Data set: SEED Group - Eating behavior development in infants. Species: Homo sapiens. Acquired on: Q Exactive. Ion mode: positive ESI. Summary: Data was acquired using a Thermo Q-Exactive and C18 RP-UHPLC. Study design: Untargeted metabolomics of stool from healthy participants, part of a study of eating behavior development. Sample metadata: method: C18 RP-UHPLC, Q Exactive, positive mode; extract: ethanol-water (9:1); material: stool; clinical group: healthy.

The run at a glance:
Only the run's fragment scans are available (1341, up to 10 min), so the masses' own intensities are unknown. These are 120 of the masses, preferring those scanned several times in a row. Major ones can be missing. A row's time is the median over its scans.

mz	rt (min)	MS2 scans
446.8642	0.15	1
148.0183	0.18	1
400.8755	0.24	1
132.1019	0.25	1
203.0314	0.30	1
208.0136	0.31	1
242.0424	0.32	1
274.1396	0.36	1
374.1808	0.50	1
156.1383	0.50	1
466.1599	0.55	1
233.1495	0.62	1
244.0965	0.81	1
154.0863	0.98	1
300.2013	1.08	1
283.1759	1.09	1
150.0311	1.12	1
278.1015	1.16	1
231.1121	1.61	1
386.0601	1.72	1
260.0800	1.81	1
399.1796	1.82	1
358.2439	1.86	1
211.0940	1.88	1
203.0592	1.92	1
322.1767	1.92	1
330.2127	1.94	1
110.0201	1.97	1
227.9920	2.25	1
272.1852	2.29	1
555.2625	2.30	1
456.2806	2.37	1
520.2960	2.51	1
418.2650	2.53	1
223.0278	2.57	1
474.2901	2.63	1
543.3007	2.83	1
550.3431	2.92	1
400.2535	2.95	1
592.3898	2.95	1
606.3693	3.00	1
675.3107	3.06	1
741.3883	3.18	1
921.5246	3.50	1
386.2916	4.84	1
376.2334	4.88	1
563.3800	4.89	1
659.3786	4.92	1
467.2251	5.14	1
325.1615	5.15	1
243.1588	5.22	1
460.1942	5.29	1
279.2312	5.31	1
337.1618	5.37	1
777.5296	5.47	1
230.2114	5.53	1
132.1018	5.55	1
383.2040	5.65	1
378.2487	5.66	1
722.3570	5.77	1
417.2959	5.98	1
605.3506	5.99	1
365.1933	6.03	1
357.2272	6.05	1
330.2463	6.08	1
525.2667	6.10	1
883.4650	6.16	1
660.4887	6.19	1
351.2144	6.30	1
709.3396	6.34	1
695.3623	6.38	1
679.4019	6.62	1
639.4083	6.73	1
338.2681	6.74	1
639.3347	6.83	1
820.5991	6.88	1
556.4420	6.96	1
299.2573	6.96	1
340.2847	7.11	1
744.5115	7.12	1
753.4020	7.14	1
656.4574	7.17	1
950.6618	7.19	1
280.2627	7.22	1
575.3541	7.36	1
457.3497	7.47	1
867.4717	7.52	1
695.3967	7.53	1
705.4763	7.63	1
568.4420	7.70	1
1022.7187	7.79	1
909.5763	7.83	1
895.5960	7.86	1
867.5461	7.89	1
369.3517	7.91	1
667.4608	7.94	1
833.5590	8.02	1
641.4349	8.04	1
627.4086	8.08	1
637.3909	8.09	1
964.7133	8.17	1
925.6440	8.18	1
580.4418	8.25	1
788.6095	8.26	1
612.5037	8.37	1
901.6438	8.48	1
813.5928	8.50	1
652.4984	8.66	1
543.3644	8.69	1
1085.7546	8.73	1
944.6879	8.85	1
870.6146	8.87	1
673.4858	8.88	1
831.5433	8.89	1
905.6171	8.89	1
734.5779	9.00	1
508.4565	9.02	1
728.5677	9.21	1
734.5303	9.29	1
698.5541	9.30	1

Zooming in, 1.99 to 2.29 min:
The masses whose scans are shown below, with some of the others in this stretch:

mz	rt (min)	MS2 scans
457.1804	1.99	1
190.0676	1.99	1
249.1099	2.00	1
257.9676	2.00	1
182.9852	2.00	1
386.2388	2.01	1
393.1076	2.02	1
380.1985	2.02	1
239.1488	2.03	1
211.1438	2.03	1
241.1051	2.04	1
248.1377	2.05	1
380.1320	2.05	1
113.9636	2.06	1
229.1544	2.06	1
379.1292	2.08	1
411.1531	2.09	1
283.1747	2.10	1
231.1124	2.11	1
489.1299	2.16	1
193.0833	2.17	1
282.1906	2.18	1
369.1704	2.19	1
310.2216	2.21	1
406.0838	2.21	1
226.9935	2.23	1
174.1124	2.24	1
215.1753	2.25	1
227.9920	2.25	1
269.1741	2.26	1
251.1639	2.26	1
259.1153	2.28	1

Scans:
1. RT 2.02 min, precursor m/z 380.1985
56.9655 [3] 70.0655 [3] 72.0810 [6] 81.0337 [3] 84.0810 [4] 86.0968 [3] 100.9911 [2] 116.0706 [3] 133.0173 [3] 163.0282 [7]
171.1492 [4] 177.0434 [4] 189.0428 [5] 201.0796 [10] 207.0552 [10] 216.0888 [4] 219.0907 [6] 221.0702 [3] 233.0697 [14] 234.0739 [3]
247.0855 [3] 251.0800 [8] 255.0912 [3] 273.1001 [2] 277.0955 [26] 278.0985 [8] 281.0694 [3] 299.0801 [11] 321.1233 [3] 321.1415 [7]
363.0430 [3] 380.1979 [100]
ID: By mass alone: 116.0706 C5H10NO2+, 86.0968 C5H12N+, 84.0810 C5H10N+, 81.0337 C5H5O+, 72.0810 C4H10N+, 70.0655 C4H8N+. Often a marker: 84.0810 (lysine or pipecolate immonium); isomers are possible.

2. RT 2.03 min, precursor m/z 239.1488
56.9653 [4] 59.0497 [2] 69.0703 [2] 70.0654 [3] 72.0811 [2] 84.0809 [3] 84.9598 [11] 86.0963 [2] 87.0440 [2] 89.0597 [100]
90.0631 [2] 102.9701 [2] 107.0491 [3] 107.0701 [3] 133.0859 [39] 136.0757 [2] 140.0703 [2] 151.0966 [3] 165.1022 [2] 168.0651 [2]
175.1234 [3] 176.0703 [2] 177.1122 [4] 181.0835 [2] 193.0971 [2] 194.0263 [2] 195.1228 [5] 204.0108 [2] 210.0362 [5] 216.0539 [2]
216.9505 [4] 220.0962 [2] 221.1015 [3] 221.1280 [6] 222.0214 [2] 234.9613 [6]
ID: Likely pentaethylene glycol, OCCOCCOCCOCCOCCO (C10H22O6, [M+H]+). Estimated probability 0.84. Class: Organooxygen compounds.
Peak formulas, by exact mass:
  195.1228: C8H19O5+ loss of C2H4O
  89.0597: C4H9O2+ (*CCOCCO)
Chance of each structure for C10H22O6 [M+H]+:
  84% pentaethylene glycol, OCCOCCOCCOCCOCCO
  16% not listed

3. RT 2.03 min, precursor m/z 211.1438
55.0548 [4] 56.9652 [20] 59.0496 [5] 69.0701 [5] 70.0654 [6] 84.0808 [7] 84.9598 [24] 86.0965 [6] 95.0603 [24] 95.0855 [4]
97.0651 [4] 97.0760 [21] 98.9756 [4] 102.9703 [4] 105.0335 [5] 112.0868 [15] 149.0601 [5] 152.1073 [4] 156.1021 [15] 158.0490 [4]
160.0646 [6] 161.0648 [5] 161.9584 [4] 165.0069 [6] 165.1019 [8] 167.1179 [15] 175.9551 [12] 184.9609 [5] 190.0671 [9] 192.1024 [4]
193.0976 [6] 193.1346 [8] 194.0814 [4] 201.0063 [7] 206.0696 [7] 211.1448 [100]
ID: Tentative composition C11H19N2O2+.

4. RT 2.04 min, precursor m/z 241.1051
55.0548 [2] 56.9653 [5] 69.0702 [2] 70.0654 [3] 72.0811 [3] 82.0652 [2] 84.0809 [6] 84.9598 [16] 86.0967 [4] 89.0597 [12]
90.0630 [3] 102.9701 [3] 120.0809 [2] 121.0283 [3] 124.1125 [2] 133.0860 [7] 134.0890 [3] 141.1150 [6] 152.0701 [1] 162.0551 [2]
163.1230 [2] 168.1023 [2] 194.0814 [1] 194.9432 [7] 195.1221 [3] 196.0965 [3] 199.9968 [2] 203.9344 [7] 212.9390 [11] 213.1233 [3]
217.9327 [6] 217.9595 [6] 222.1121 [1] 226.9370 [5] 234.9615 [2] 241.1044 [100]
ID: By mass alone: 120.0809 C8H10N+, 89.0597 C4H9O2+, 86.0967 C5H12N+, 84.0809 C5H10N+, 82.0652 C5H8N+, 72.0811 C4H10N+, 70.0654 C4H8N+, 69.0702 C5H9+, 55.0548 C4H7+. Often a marker: 89.0597 (polyethylene glycol unit), 86.0967 (leucine or isoleucine immonium), 84.0809 (lysine or pipecolate immonium); isomers are possible.

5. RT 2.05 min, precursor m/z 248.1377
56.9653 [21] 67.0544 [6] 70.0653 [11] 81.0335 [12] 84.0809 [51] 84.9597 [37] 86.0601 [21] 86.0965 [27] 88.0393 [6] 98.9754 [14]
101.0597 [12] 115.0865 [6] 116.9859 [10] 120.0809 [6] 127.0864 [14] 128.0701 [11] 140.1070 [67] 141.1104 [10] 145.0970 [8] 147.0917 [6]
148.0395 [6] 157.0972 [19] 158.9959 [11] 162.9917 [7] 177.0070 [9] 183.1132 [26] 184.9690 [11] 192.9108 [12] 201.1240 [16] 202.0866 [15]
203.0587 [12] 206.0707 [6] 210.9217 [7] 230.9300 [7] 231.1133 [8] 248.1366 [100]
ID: By mass alone: 147.0917 C9H11N2+, 145.0970 C6H13N2O2+, 140.1070 C8H14NO+, 120.0809 C8H10N+, 115.0865 C5H11N2O+, 88.0393 C3H6NO2+, 86.0965 C5H12N+, 86.0601 C4H8NO+, 84.0809 C5H10N+, 81.0335 C5H5O+, 70.0653 C4H8N+, 67.0544 C5H7+. Often a marker: 86.0965 (leucine or isoleucine immonium), 84.0809 (lysine or pipecolate immonium), 70.0653 (proline immonium); isomers are possible.

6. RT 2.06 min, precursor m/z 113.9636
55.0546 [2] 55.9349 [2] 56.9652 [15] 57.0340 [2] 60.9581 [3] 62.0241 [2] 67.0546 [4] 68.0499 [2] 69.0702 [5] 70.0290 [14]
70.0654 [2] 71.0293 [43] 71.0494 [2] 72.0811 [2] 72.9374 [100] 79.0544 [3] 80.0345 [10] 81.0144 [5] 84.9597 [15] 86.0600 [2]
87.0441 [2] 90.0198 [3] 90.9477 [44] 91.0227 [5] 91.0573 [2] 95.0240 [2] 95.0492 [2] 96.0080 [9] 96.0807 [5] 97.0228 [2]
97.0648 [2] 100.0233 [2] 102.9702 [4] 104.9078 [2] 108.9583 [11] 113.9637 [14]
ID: Probably not a sample metabolite as such: iron adduct ion, FeC2H4NO+. Estimated probability 0.97.

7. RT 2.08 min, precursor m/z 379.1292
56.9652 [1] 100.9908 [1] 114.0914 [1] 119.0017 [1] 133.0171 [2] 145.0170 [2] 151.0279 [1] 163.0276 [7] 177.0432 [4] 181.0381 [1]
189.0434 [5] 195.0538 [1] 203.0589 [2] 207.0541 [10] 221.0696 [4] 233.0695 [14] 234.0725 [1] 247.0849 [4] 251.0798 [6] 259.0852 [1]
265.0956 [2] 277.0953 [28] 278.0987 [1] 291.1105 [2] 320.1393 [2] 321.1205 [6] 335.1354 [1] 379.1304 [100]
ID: Likely metal adduct ion. Estimated probability 0.52.

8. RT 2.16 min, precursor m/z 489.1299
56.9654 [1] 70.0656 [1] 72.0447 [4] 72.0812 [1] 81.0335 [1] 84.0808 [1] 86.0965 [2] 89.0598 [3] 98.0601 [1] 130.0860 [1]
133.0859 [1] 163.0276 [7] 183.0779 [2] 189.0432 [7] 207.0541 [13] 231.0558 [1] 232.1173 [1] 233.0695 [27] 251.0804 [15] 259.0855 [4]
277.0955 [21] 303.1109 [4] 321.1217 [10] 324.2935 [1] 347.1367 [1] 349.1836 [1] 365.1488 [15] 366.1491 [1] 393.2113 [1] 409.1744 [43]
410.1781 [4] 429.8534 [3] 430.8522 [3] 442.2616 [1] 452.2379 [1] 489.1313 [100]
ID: Precursor loses SO3 to 409.1744. By mass alone: 89.0598 C4H9O2+, 72.0447 C3H6NO+.

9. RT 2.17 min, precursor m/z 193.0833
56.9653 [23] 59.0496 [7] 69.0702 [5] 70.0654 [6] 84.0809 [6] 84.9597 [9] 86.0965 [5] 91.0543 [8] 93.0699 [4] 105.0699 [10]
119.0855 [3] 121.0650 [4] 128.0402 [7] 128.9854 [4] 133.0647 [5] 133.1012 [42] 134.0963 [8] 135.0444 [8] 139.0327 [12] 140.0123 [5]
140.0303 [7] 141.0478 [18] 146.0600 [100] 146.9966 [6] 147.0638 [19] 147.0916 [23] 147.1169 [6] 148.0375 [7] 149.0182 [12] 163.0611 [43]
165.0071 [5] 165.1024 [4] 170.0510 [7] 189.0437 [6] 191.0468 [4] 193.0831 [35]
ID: Ion formula C9H14NaO3+; adduct and structure open. Another ion of the same compound would help confirm this. Much of the strong signal is not assigned to this ion.

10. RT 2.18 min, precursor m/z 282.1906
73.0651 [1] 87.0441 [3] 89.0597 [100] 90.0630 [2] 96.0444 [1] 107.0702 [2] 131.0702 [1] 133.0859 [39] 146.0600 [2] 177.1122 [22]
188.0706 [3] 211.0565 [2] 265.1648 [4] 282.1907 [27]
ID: Likely 18-Crown-6, C1COCCOCCOCCOCCOCCO1 (C12H24O6, [M+NH4]+). Estimated probability 0.79.
Peak formulas, by exact mass:
  282.1907: C12H28NO6+ (precursor)
  177.1122: C8H17O4+
  89.0597: C4H9O2+
Chance of each structure for C12H24O6 [M+NH4]+:
  79% 18-Crown-6, C1COCCOCCOCCOCCOCCO1
  21% not listed

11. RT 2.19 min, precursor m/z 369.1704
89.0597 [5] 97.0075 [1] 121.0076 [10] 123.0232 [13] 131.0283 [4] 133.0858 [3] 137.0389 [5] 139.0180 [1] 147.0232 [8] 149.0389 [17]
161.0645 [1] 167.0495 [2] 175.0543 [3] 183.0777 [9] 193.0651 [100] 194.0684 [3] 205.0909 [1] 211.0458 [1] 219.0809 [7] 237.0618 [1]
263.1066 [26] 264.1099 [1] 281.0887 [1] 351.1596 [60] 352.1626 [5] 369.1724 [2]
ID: Precursor loses H2O to 351.1596. By mass alone: 89.0597 C4H9O2+.

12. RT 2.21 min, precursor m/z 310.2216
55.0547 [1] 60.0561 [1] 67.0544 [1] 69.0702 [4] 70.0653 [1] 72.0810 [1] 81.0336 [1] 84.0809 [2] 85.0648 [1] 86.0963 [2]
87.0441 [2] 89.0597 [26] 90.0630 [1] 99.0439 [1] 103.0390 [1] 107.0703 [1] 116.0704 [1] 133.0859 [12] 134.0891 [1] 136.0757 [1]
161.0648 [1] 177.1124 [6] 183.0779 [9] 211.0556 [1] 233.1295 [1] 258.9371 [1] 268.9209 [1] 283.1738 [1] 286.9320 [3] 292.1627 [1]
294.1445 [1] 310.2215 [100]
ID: Tentative composition C14H32NO6+. This scan alone may not settle the call. Estimated probability 0.70.
Peak formulas, by exact mass:
  310.2215: C14H32NO6+ (precursor)
  177.1124: C8H17O4+
  99.0439: C5H7O2+
  89.0597: C4H9O2+
  87.0441: C4H7O2+
  86.0963: C5H12N+
  84.0809: C5H10N+
  81.0336: C5H5O+
  70.0653: C4H8N+
  69.0702: C5H9+

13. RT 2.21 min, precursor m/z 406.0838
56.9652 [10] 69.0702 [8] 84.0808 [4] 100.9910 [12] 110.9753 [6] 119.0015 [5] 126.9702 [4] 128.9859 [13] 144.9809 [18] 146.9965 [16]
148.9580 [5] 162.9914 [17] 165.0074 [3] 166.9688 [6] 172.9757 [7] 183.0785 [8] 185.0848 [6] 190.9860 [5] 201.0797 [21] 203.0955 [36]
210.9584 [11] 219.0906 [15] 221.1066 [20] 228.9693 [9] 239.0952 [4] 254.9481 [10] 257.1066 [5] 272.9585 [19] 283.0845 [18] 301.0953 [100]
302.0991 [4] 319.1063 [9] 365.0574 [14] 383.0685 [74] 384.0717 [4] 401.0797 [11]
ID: Probably not a sample metabolite as such: calcium adduct ion, CaC14H24NO8S+. Estimated probability 0.68.

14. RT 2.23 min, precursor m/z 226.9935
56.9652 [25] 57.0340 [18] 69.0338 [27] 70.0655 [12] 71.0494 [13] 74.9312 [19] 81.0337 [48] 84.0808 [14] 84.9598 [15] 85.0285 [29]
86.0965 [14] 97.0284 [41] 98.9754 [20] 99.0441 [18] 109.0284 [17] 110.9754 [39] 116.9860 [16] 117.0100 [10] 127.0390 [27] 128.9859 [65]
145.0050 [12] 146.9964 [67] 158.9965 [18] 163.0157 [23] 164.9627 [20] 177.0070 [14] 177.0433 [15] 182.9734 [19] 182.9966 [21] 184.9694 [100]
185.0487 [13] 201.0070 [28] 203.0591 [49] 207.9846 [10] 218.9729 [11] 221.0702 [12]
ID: By mass alone: 85.0285 C4H5O2+, 71.0494 C4H7O+, 69.0338 C4H5O+.

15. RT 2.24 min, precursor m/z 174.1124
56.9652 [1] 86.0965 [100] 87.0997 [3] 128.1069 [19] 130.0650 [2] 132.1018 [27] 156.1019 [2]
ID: Tentatively N-acetyl-l-leucine, CC(=O)NC(CC(C)C)C(=O)O or a related isomer (C8H15NO3, [M+H]+). Estimated probability 0.63. Class: Carboxylic acids and derivatives.
Peak formulas, by exact mass:
  132.1018: C6H14NO2+ loss of C2H2O
  128.1069: C7H14NO+ loss of CH2O2
  86.0965: C5H12N+ loss of C3H4O3

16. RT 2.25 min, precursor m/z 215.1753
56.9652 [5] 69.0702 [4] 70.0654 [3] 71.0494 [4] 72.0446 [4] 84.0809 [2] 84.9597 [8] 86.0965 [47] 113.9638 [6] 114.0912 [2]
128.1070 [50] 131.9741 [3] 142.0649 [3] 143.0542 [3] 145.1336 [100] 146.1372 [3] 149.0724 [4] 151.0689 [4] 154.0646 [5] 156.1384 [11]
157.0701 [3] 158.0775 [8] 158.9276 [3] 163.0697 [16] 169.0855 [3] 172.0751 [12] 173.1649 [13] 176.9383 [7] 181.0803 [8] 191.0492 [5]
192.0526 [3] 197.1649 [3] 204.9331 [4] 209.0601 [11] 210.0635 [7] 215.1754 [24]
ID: [M+H]+ of C11H22N2O2; best candidate, uncertain: N-[5-(propanoylamino)pentyl]propanamide, CCC(=O)NCCCCCNC(=O)CC. Estimated probability 0.69. Class: Carboxylic acids and derivatives. This scan alone may not settle the call.
Peak formulas, by exact mass:
  215.1754: C11H23N2O2+ (precursor)
  173.1649: C9H21N2O+ loss of C2H2O
  156.1384: C9H18NO+ loss of C2H5NO
  145.1336: C7H17N2O+ loss of C4H6O
  128.1070: C7H14NO+ loss of C4H9NO
  86.0965: C5H12N+
  72.0446: C3H6NO+
Chance of each structure for C11H22N2O2 [M+H]+:
  69% N-[5-(propanoylamino)pentyl]propanamide, CCC(=O)NCCCCCNC(=O)CC
  31% not listed

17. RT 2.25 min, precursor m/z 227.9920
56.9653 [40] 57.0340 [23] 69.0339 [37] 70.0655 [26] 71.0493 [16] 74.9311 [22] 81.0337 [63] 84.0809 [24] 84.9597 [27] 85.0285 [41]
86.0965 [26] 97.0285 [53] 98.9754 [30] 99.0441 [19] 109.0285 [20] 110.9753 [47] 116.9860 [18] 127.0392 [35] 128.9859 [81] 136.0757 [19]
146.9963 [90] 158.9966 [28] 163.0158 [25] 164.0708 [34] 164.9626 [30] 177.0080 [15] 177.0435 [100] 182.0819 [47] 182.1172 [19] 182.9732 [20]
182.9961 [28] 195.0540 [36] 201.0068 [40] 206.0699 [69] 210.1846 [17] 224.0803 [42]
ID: Not annotated.

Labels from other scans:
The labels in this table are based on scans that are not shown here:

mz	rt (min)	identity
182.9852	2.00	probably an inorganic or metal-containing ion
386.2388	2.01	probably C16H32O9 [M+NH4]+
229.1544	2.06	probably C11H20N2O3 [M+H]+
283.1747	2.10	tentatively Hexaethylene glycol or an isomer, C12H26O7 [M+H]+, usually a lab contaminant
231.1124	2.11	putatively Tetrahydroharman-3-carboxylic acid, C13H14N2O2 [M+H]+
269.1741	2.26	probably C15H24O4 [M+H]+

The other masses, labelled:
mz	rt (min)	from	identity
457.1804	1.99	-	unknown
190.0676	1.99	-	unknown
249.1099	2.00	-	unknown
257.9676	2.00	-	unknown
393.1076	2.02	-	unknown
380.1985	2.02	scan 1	unknown
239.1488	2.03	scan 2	likely pentaethylene glycol, C10H22O6 [M+H]+, usually a lab contaminant
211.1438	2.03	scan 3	tentatively C11H19N2O2+
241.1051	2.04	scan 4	unknown
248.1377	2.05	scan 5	unknown
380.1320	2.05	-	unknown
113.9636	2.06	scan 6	probably an iron adduct ion
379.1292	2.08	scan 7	probably a metal adduct ion
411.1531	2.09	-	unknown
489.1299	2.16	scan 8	unknown
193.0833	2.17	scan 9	probably C9H14NaO3+ (the spectrum may be mixed)
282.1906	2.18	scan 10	likely 18-Crown-6, C12H24O6 [M+NH4]+, usually a lab contaminant
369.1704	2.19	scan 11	unknown
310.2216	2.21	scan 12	tentatively C14H32NO6+
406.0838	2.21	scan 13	probably a calcium adduct ion
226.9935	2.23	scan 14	unknown
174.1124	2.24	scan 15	tentatively N-acetyl-l-leucine or an isomer, C8H15NO3 [M+H]+
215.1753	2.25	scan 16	tentatively N-[5-(propanoylamino)pentyl]propanamide, C11H22N2O2 [M+H]+, usually a lab contaminant
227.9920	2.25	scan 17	unknown
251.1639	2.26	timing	probably [M+H-H2O]+ of the molecule that gives 269.1741 (C15H24O4)
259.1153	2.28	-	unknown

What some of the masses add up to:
- At 2.26 min, 2 masses probably come from one molecule, C15H24O4: 269.1741 [M+H]+ and 251.1639 [M+H-H2O]+.